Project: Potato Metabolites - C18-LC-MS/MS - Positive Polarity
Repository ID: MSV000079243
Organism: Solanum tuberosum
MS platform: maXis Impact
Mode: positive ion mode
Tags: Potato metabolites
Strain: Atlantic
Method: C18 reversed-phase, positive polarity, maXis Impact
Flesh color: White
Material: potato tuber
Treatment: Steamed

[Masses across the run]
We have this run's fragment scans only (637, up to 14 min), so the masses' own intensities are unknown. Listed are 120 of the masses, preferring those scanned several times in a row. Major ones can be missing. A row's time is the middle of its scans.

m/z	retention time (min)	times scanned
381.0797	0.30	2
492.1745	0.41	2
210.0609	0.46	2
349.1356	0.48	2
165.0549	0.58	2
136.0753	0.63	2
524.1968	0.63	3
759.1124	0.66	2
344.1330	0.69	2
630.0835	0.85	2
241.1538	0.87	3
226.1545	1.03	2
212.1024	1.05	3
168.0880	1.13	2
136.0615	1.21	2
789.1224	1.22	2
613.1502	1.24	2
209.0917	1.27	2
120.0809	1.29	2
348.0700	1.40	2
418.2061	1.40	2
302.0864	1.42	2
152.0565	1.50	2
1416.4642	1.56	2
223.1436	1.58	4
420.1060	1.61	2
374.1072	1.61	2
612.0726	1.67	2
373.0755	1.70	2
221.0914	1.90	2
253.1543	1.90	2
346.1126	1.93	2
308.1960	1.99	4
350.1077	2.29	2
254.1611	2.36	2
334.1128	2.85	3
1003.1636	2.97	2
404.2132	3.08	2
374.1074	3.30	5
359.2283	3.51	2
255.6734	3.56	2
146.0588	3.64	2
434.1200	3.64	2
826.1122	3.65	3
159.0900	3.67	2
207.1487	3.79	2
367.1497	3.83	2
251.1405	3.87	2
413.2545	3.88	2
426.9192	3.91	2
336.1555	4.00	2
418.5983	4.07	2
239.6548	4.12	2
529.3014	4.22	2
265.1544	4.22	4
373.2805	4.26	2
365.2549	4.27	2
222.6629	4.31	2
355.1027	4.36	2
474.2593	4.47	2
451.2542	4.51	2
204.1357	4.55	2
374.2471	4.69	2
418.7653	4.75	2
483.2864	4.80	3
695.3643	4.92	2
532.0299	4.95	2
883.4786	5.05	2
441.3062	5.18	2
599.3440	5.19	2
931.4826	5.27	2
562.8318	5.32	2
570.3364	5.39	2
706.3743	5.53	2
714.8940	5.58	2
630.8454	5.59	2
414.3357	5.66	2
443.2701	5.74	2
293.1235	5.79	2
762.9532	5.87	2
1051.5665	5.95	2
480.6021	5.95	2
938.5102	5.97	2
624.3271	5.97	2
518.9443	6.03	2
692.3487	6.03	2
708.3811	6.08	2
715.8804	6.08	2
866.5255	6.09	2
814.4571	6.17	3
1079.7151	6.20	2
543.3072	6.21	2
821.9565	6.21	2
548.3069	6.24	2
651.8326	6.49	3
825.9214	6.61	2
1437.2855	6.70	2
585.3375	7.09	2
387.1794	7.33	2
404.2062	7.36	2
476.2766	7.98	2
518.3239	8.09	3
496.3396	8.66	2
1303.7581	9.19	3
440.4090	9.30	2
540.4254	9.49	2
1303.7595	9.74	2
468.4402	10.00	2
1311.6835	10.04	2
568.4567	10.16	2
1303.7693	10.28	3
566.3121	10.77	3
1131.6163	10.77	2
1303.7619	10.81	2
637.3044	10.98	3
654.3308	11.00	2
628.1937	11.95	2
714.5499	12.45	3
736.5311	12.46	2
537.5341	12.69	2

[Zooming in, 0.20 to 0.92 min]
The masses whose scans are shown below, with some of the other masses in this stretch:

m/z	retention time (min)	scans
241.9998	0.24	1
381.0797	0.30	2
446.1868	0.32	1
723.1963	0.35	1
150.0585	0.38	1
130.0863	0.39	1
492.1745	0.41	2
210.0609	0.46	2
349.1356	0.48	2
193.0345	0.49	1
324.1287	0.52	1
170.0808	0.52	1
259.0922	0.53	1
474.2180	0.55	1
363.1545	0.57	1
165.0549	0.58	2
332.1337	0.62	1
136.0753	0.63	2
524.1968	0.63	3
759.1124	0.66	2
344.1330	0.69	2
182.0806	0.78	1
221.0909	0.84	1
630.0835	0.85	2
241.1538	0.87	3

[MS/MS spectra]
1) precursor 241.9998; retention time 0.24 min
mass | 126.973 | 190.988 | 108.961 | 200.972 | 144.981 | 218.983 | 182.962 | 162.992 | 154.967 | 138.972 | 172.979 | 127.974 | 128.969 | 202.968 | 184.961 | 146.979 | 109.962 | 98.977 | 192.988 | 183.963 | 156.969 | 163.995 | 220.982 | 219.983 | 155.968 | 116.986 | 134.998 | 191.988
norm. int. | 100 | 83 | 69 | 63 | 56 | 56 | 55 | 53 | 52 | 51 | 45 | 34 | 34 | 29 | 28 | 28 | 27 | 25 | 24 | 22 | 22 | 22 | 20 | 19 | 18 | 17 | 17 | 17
Likely inorganic or metal-containing ion.

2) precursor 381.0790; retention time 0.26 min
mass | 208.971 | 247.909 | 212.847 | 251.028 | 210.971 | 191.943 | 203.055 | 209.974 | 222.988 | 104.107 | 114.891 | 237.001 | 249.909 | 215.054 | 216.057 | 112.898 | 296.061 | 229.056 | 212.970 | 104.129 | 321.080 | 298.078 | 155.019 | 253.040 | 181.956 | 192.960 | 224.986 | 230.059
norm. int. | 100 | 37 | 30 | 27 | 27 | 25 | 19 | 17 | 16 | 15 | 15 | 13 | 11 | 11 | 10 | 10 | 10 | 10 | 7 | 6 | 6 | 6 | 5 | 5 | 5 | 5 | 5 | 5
Likely inorganic or metal-containing ion. A better scan would help confirm this.

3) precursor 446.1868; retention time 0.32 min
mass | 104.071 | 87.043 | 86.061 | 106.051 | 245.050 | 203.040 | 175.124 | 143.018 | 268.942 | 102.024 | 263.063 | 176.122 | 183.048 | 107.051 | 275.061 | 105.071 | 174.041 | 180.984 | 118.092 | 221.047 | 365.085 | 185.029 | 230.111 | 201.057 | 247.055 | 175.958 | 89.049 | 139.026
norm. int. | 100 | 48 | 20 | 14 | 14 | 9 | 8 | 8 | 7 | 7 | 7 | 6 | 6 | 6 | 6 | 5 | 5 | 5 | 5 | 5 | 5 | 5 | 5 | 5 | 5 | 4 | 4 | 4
Best ion formula, uncertain: C16H32NO13+.
Peak formulas, by exact mass:
87.043: C4H7O2+
185.029: C4H9O8+
245.050: C6H13O10+
275.061: C7H15O11+

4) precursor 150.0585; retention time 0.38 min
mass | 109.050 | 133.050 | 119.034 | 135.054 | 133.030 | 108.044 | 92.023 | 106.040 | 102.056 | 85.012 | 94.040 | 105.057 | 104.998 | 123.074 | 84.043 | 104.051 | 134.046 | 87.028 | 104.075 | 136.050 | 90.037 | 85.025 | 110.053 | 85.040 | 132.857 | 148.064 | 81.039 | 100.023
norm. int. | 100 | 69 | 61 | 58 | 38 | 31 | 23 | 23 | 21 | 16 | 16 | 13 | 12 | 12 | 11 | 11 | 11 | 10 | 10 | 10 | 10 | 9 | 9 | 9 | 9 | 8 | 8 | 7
Best ion formula, uncertain: C5H12NO2S+. A better scan would help confirm this. Much of the strong signal is not assigned to this ion.

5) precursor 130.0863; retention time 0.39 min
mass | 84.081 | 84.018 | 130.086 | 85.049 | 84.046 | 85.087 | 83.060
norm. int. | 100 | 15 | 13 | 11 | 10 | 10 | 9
Ion C6H12NO2+, likely [M+H]+ of C6H11NO2; structure open. Class: Carboxylic acids and derivatives. A better scan would help confirm this.
Peak formulas, by exact mass:
84.081: C5H10N+
130.086: C6H12NO2+ (precursor)
Chance of each structure for C6H11NO2 [M+H]+:
Pipecolic acid, O=C(O)C1CCCCN1 15%
N-Methyl-L-proline, CN1CCCC1C(=O)O 5%
cycloleucine, NC1(C(=O)O)CCCC1 4%
other 76%

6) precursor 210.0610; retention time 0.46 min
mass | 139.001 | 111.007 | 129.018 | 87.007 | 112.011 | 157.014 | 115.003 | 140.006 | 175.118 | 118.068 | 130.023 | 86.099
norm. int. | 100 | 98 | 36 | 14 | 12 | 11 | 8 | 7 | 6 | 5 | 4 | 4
Ion formula C6H12NO7+; adduct and structure open. A better scan would help confirm this.
Peak formulas, by exact mass:
87.007: C3H3O3+
111.007: C5H3O3+
115.003: C4H3O4+
129.018: C5H5O4+

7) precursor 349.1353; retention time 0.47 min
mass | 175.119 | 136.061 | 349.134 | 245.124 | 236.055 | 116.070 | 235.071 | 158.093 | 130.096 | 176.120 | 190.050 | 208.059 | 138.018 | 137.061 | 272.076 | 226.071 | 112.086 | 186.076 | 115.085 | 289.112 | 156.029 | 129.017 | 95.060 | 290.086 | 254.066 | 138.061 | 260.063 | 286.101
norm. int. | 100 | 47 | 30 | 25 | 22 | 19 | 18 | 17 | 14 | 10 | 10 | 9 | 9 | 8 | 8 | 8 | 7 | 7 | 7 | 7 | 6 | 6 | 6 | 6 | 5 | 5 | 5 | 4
Ion C12H21N4O8+, likely [M+H]+ of C12H20N4O8; structure open. Class: Carboxylic acids and derivatives.
Peak formulas, by exact mass:
95.060: C5H7N2+
112.086: C5H10N3+
116.070: C5H10NO2+
136.061: C4H10NO4+
138.018: C6H4NO3+
156.029: C6H6NO4+
175.119: C6H15N4O2+
186.076: C8H12NO4+
190.050: C10H8NO3+
208.059: C10H10NO4+
226.071: C10H12NO5+
235.071: C11H11N2O4+
236.055: C11H10NO5+
245.124: C9H17N4O4+
254.066: C11H12NO6+
272.076: C11H14NO7+
290.086: C11H16NO8+
349.134: C12H21N4O8+ (precursor)
Chance of each structure for C12H20N4O8 [M+H]+:
N=C(N)NCCCC(NC(=O)C(O)(CC(=O)O)CC(=O)O)C(=O)O 26%
N2-(2-Carboxymethyl-2-hydroxysuccinoyl)arginine, COC(=O)C(O)(CC(=O)O)C(=O)NC(CCCNC(=N)N)C(=O)O 6%
other 68%

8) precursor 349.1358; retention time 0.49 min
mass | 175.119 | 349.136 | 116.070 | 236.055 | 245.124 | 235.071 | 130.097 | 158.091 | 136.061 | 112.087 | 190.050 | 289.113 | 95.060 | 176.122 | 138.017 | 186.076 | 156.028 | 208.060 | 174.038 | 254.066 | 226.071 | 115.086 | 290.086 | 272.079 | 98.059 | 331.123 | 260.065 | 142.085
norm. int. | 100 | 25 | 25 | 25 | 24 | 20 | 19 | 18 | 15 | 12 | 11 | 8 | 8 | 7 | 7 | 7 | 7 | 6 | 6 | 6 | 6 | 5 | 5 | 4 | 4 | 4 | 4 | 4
Ion C12H21N4O8+, likely [M+H]+ of C12H20N4O8; structure open. Class: Carboxylic acids and derivatives.
Peak formulas, by exact mass:
95.060: C5H7N2+
98.059: C5H8NO+
112.087: C5H10N3+
115.086: C5H11N2O+
116.070: C5H10NO2+
130.097: C5H12N3O+
136.061: C4H10NO4+
142.085: C7H12NO2+
156.028: C6H6NO4+
175.119: C6H15N4O2+
186.076: C8H12NO4+
190.050: C10H8NO3+
208.060: C10H10NO4+
226.071: C10H12NO5+
235.071: C11H11N2O4+
236.055: C11H10NO5+
245.124: C9H17N4O4+
254.066: C11H12NO6+
260.065: C12H10N3O4+
289.113: C10H17N4O6+
290.086: C11H16NO8+
331.123: C12H19N4O7+
349.136: C12H21N4O8+ (precursor)
Chance of each structure for C12H20N4O8 [M+H]+:
N=C(N)NCCCC(NC(=O)C(O)(CC(=O)O)CC(=O)O)C(=O)O 26%
N2-(2-Carboxymethyl-2-hydroxysuccinoyl)arginine, COC(=O)C(O)(CC(=O)O)C(=O)NC(CCCNC(=N)N)C(=O)O 6%
other 68%

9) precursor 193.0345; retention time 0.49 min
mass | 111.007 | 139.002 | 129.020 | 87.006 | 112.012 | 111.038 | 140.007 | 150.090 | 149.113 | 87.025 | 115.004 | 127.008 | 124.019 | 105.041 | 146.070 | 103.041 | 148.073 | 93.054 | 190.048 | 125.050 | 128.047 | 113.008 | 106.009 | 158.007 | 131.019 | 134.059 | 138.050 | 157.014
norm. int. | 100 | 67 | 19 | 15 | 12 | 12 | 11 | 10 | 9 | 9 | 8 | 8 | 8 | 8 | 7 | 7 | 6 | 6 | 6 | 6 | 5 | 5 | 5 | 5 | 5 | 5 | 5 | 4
[M+H]+ of C6H8O7, probably Citric acid, O=C(O)CC(O)(CC(=O)O)C(=O)O. A better scan would help confirm this.
Peak formulas, by exact mass:
93.054: C3H9O3+
111.007: C5H3O3+
157.014: C6H5O5+
Chance of each structure for C6H8O7 [M+H]+:
Citric acid, O=C(O)CC(O)(CC(=O)O)C(=O)O 81%
other 19%

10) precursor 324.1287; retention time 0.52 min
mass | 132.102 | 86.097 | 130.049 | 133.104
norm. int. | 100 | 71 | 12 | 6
Candidate ion formulas, none certain: C12H22NO9+ 0.84. Assuming C12H22NO9+: fragment formulas: 132.102 C6H14NO2+, 130.049 C5H8NO3+, 86.097 C5H12N+.

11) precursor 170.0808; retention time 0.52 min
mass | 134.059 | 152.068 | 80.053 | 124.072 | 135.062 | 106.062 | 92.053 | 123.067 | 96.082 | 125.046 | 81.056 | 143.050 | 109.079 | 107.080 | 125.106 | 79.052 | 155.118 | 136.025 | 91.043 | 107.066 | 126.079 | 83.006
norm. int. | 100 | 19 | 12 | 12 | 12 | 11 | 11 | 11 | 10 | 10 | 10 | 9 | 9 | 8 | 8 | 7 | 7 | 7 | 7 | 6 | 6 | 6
Neutral losses: 2 H2O to 134.059. Candidate ion formulas, none certain: C8H12NO3+ 0.11. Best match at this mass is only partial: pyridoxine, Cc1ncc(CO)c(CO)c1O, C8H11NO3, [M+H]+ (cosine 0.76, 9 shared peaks).

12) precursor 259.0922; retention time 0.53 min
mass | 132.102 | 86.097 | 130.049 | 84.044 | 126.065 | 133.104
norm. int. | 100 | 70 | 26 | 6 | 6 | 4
Ion formula C10H15N2O6+; adduct and structure open.

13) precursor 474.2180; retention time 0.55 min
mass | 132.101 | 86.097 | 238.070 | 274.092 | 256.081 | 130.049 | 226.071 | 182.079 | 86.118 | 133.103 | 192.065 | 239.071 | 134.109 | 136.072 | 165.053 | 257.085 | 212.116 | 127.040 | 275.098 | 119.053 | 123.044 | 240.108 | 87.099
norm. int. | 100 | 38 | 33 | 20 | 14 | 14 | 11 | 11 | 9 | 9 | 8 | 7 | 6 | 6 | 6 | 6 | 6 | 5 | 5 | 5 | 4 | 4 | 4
Small ions: 130.049 C5H8NO3+, 86.097 C5H12N+.

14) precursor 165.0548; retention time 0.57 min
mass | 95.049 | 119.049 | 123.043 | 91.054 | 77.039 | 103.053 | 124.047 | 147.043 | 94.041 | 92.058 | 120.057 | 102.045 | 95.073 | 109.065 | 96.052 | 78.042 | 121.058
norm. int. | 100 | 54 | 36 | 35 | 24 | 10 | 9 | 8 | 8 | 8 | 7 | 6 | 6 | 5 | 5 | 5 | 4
Ion formula C9H9O3+; adduct and structure open.
Peak formulas, by exact mass:
77.039: C6H5+
91.054: C7H7+
95.049: C6H7O+
109.065: C7H9O+
119.049: C8H7O+
123.043: C7H7O2+
147.043: C9H7O2+

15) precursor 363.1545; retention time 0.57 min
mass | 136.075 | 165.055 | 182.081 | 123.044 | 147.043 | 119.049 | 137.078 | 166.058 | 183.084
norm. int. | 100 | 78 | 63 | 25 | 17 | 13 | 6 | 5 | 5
Ion formula C18H23N2O6+; adduct and structure open. Class: Carboxylic acids and derivatives.
Peak formulas, by exact mass:
119.049: C8H7O+
123.044: C7H7O2+
136.075: C8H10NO+
147.043: C9H7O2+
165.055: C9H9O3+
182.081: C9H12NO3+

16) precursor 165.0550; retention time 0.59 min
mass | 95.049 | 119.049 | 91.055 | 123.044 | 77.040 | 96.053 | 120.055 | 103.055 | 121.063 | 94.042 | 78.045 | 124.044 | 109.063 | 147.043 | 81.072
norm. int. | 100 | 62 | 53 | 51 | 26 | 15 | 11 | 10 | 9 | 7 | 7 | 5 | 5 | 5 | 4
Ion formula C9H9O3+; adduct and structure open. A better scan would help confirm this.
Peak formulas, by exact mass:
91.055: C7H7+
95.049: C6H7O+
103.055: C8H7+
119.049: C8H7O+
123.044: C7H7O2+

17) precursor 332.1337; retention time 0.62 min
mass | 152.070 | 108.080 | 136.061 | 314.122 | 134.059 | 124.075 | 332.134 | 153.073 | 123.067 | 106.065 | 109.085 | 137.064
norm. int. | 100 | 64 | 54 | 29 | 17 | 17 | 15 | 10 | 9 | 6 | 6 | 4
Tentatively Pyridoxine + O-Hex, Cc1ncc(COC2OC(CO)C(O)C(O)C2O)c(CO)c1O or a related isomer (C14H21NO8, [M+H]+).
Peak formulas, by exact mass:
106.065: C7H8N+
108.080: C7H10N+
124.075: C7H10NO+
134.059: C8H8NO+
152.070: C8H10NO2+
314.122: C14H20NO7+
332.134: C14H22NO8+ (precursor)
Chance of each structure for C14H21NO8 [M+H]+:
Pyridoxine + O-Hex, Cc1ncc(COC2OC(CO)C(O)C(O)C2O)c(CO)c1O 15%
Cc1ncc(COCC2OC(O)C(O)C(O)C2O)c(CO)c1O 8%
Cc1ncc(COC2(CO)OC(CO)C(O)C2O)c(CO)c1O 4%
other 73%

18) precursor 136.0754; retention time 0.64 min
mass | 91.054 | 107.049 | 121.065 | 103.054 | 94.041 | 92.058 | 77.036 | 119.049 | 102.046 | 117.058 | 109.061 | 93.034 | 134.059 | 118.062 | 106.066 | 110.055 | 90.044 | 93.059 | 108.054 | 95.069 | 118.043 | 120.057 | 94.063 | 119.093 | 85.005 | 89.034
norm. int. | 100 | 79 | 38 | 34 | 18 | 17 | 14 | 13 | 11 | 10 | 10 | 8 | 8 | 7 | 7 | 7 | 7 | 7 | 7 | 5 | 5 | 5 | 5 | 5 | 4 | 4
Ion formula C8H10NO+; adduct and structure open. May be an in-source fragment.
Peak formulas, by exact mass:
91.054: C7H7+
93.034: C6H5O+
94.041: C6H6O+•
102.046: C8H6+•
107.049: C7H7O+
119.049: C8H7O+

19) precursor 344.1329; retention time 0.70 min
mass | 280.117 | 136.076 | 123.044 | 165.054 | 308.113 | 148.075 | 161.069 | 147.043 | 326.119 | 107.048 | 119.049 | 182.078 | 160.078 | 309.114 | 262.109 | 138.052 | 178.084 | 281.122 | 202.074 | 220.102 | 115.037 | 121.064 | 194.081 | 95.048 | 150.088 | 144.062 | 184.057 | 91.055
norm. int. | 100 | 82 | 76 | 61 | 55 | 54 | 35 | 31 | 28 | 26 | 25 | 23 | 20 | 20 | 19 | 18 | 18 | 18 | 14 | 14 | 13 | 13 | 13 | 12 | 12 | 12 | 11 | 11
Likely N-Fructosyl tyrosine, O=C(O)C(Cc1ccc(O)cc1)NCC1(O)OC(CO)C(O)C1O or a close isomer (C15H21NO8, [M+H]+). Class: Carboxylic acids and derivatives.
Peak formulas, by exact mass:
91.055: C7H7+
95.048: C6H7O+
119.049: C8H7O+
121.064: C8H9O+
123.044: C7H7O2+
136.076: C8H10NO+
147.043: C9H7O2+
148.075: C9H10NO+
165.054: C9H9O3+
194.081: C10H12NO3+
280.117: C14H18NO5+
308.113: C15H18NO6+
Chance of each structure for C15H21NO8 [M+H]+:
N-(1-deoxy-fructopyranos-1-yl)-tyrosine betaine, O=C(O)C(Cc1ccc(O)cc1)NCC1(O)OCC(O)C(O)C1O 16%
N-Fructosyl tyrosine, O=C(O)C(Cc1ccc(O)cc1)NCC1(O)OC(CO)C(O)C1O 16%
O=C(O)C(Cc1ccc(O)cc1)NCC(=O)C(O)C(O)C(O)CO 4%
other 64%

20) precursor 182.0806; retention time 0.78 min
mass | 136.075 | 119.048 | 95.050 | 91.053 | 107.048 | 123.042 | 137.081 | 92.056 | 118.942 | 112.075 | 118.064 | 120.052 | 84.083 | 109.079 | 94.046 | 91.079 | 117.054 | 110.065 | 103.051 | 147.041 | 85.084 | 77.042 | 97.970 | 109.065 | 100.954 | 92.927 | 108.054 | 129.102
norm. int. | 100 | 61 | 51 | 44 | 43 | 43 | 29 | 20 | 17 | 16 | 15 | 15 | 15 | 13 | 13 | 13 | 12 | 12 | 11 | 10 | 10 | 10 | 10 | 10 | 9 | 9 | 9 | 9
[M+H]+ of C9H11NO3, probably Tyrosine, NC(Cc1ccc(O)cc1)C(=O)O. Class: Carboxylic acids and derivatives. A better scan would help confirm this.
Peak formulas, by exact mass:
91.053: C7H7+ benzyl/tropylium
95.050: C6H7O+ (*c1ccc(O)cc1)
107.048: C7H7O+ hydroxybenzyl
109.065: C7H9O+ (*Cc1ccc(O)cc1)
112.075: C6H10NO+
117.054: C5H9O3+
119.048: C8H7O+
136.075: C8H10NO+ tyrosine immonium
Chance of each structure for C9H11NO3 [M+H]+:
Tyrosine, NC(Cc1ccc(O)cc1)C(=O)O 84%
other 16%

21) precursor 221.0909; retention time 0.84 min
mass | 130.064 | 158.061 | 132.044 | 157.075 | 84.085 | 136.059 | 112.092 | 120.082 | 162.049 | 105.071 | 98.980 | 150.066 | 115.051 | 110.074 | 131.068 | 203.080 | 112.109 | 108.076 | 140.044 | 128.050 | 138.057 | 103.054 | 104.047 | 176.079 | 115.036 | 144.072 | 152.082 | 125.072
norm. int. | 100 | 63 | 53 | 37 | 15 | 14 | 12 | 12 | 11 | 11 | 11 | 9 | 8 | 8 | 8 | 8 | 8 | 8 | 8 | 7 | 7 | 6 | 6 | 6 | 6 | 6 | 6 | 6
Ion C11H13N2O3+, likely [M+H]+ of C11H12N2O3; structure open. Class: Indoles and derivatives. A better scan would help confirm this.
Peak formulas, by exact mass:
103.054: C8H7+
130.064: C9H8N+
132.044: C8H6NO+
157.075: C10H9N2+
158.061: C10H8NO+
Chance of each structure for C11H12N2O3 [M+H]+:
Oxindolylalanine, NC(CC1C(=O)Nc2ccccc21)C(=O)O 31%
2-amino-3-(3-hydroxyindol-3-yl)propanoic acid, NC(CC1(O)C=Nc2ccccc21)C(=O)O 4%
2-(3-amino-2-oxo-3,4-dihydro-1H-quinolin-4-yl)acetic acid, NC1C(=O)Nc2ccccc2C1CC(=O)O 3%
other 62%

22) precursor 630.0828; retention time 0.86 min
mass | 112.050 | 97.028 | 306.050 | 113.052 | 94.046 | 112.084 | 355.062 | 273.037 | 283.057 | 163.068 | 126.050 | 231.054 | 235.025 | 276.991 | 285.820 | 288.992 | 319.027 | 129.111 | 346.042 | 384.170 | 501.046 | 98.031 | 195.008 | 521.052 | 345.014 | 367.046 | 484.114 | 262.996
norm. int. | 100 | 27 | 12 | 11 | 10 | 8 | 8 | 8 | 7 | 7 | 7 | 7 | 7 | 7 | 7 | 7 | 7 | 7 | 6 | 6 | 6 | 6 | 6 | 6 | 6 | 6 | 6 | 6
Ion C18H26N5O16P2+, likely [M+H]+ of C18H25N5O16P2; structure open.
Peak formulas, by exact mass:
97.028: C5H5O2+
112.050: C4H6N3O+
Chance of each structure for C18H25N5O16P2 [M+H]+:
Nc1ccn(C2OC(COP(=O)(O)OP(=O)(O)OCC3OC(n4ccc(=O)[nH]c4=O)C(O)C3O)C(O)C2O)c(=O)n1 10%
Nc1ccn(C2OC(COP(=O)(O)O)C(OP(=O)(O)OCC3OC(n4ccc(=O)[nH]c4=O)C(O)C3O)C2O)c(=O)n1 5%
Nc1ccn(C2OC(COP(=O)(O)O)C(O)C2OP(=O)(O)OCC2OC(n3ccc(=O)[nH]c3=O)C(O)C2O)c(=O)n1 4%
Nc1ccn(C2OC(COP(=O)(O)OC3C(COP(=O)(O)O)OC(n4ccc(=O)[nH]c4=O)C3O)C(O)C2O)c(=O)n1 3%
other 78%

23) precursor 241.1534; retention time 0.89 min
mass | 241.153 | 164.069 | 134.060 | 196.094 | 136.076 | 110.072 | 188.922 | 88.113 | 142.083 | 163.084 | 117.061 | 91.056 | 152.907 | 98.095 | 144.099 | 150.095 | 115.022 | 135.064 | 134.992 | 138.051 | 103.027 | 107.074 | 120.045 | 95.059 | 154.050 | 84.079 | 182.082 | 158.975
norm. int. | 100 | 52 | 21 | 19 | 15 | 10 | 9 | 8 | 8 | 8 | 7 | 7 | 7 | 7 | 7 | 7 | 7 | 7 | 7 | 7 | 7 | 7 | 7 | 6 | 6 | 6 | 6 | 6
Best ion formula, uncertain: C12H21N2O3+. A better scan would help confirm this.

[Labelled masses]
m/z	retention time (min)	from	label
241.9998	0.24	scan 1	probably an inorganic or metal-containing ion
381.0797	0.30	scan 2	probably an inorganic or metal-containing ion
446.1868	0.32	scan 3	tentatively C16H32NO13+
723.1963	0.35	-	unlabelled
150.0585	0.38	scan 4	tentatively C5H12NO2S+ (the spectrum may be mixed)
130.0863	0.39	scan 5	probably C6H11NO2 [M+H]+
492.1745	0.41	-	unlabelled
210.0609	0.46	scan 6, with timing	probably [M+NH4]+ of the molecule that gives 193.0345 (likely Citric acid)
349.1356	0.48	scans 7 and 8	probably C12H20N4O8 [M+H]+
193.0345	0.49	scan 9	likely Citric acid, C6H8O7 [M+H]+
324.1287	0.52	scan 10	unlabelled
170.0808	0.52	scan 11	unlabelled
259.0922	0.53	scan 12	probably C10H15N2O6+
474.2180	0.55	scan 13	unlabelled
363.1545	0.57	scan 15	C18H23N2O6+
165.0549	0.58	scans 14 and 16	C9H9O3+
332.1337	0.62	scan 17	tentatively Pyridoxine + O-Hex or an isomer, C14H21NO8 [M+H]+
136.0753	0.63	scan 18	C8H10NO+
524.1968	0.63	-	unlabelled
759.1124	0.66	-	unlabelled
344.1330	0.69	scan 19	likely N-Fructosyl tyrosine or an isomer, C15H21NO8 [M+H]+
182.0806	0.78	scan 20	likely Tyrosine, C9H11NO3 [M+H]+
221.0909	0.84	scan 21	probably C11H12N2O3 [M+H]+
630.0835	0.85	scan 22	probably C18H25N5O16P2 [M+H]+
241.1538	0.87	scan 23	tentatively C12H21N2O3+

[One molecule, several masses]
- At 0.49 min, 2 masses probably come from one molecule, likely Citric acid (C6H8O7): 193.0345 [M+H]+ and 210.0609 [M+NH4]+.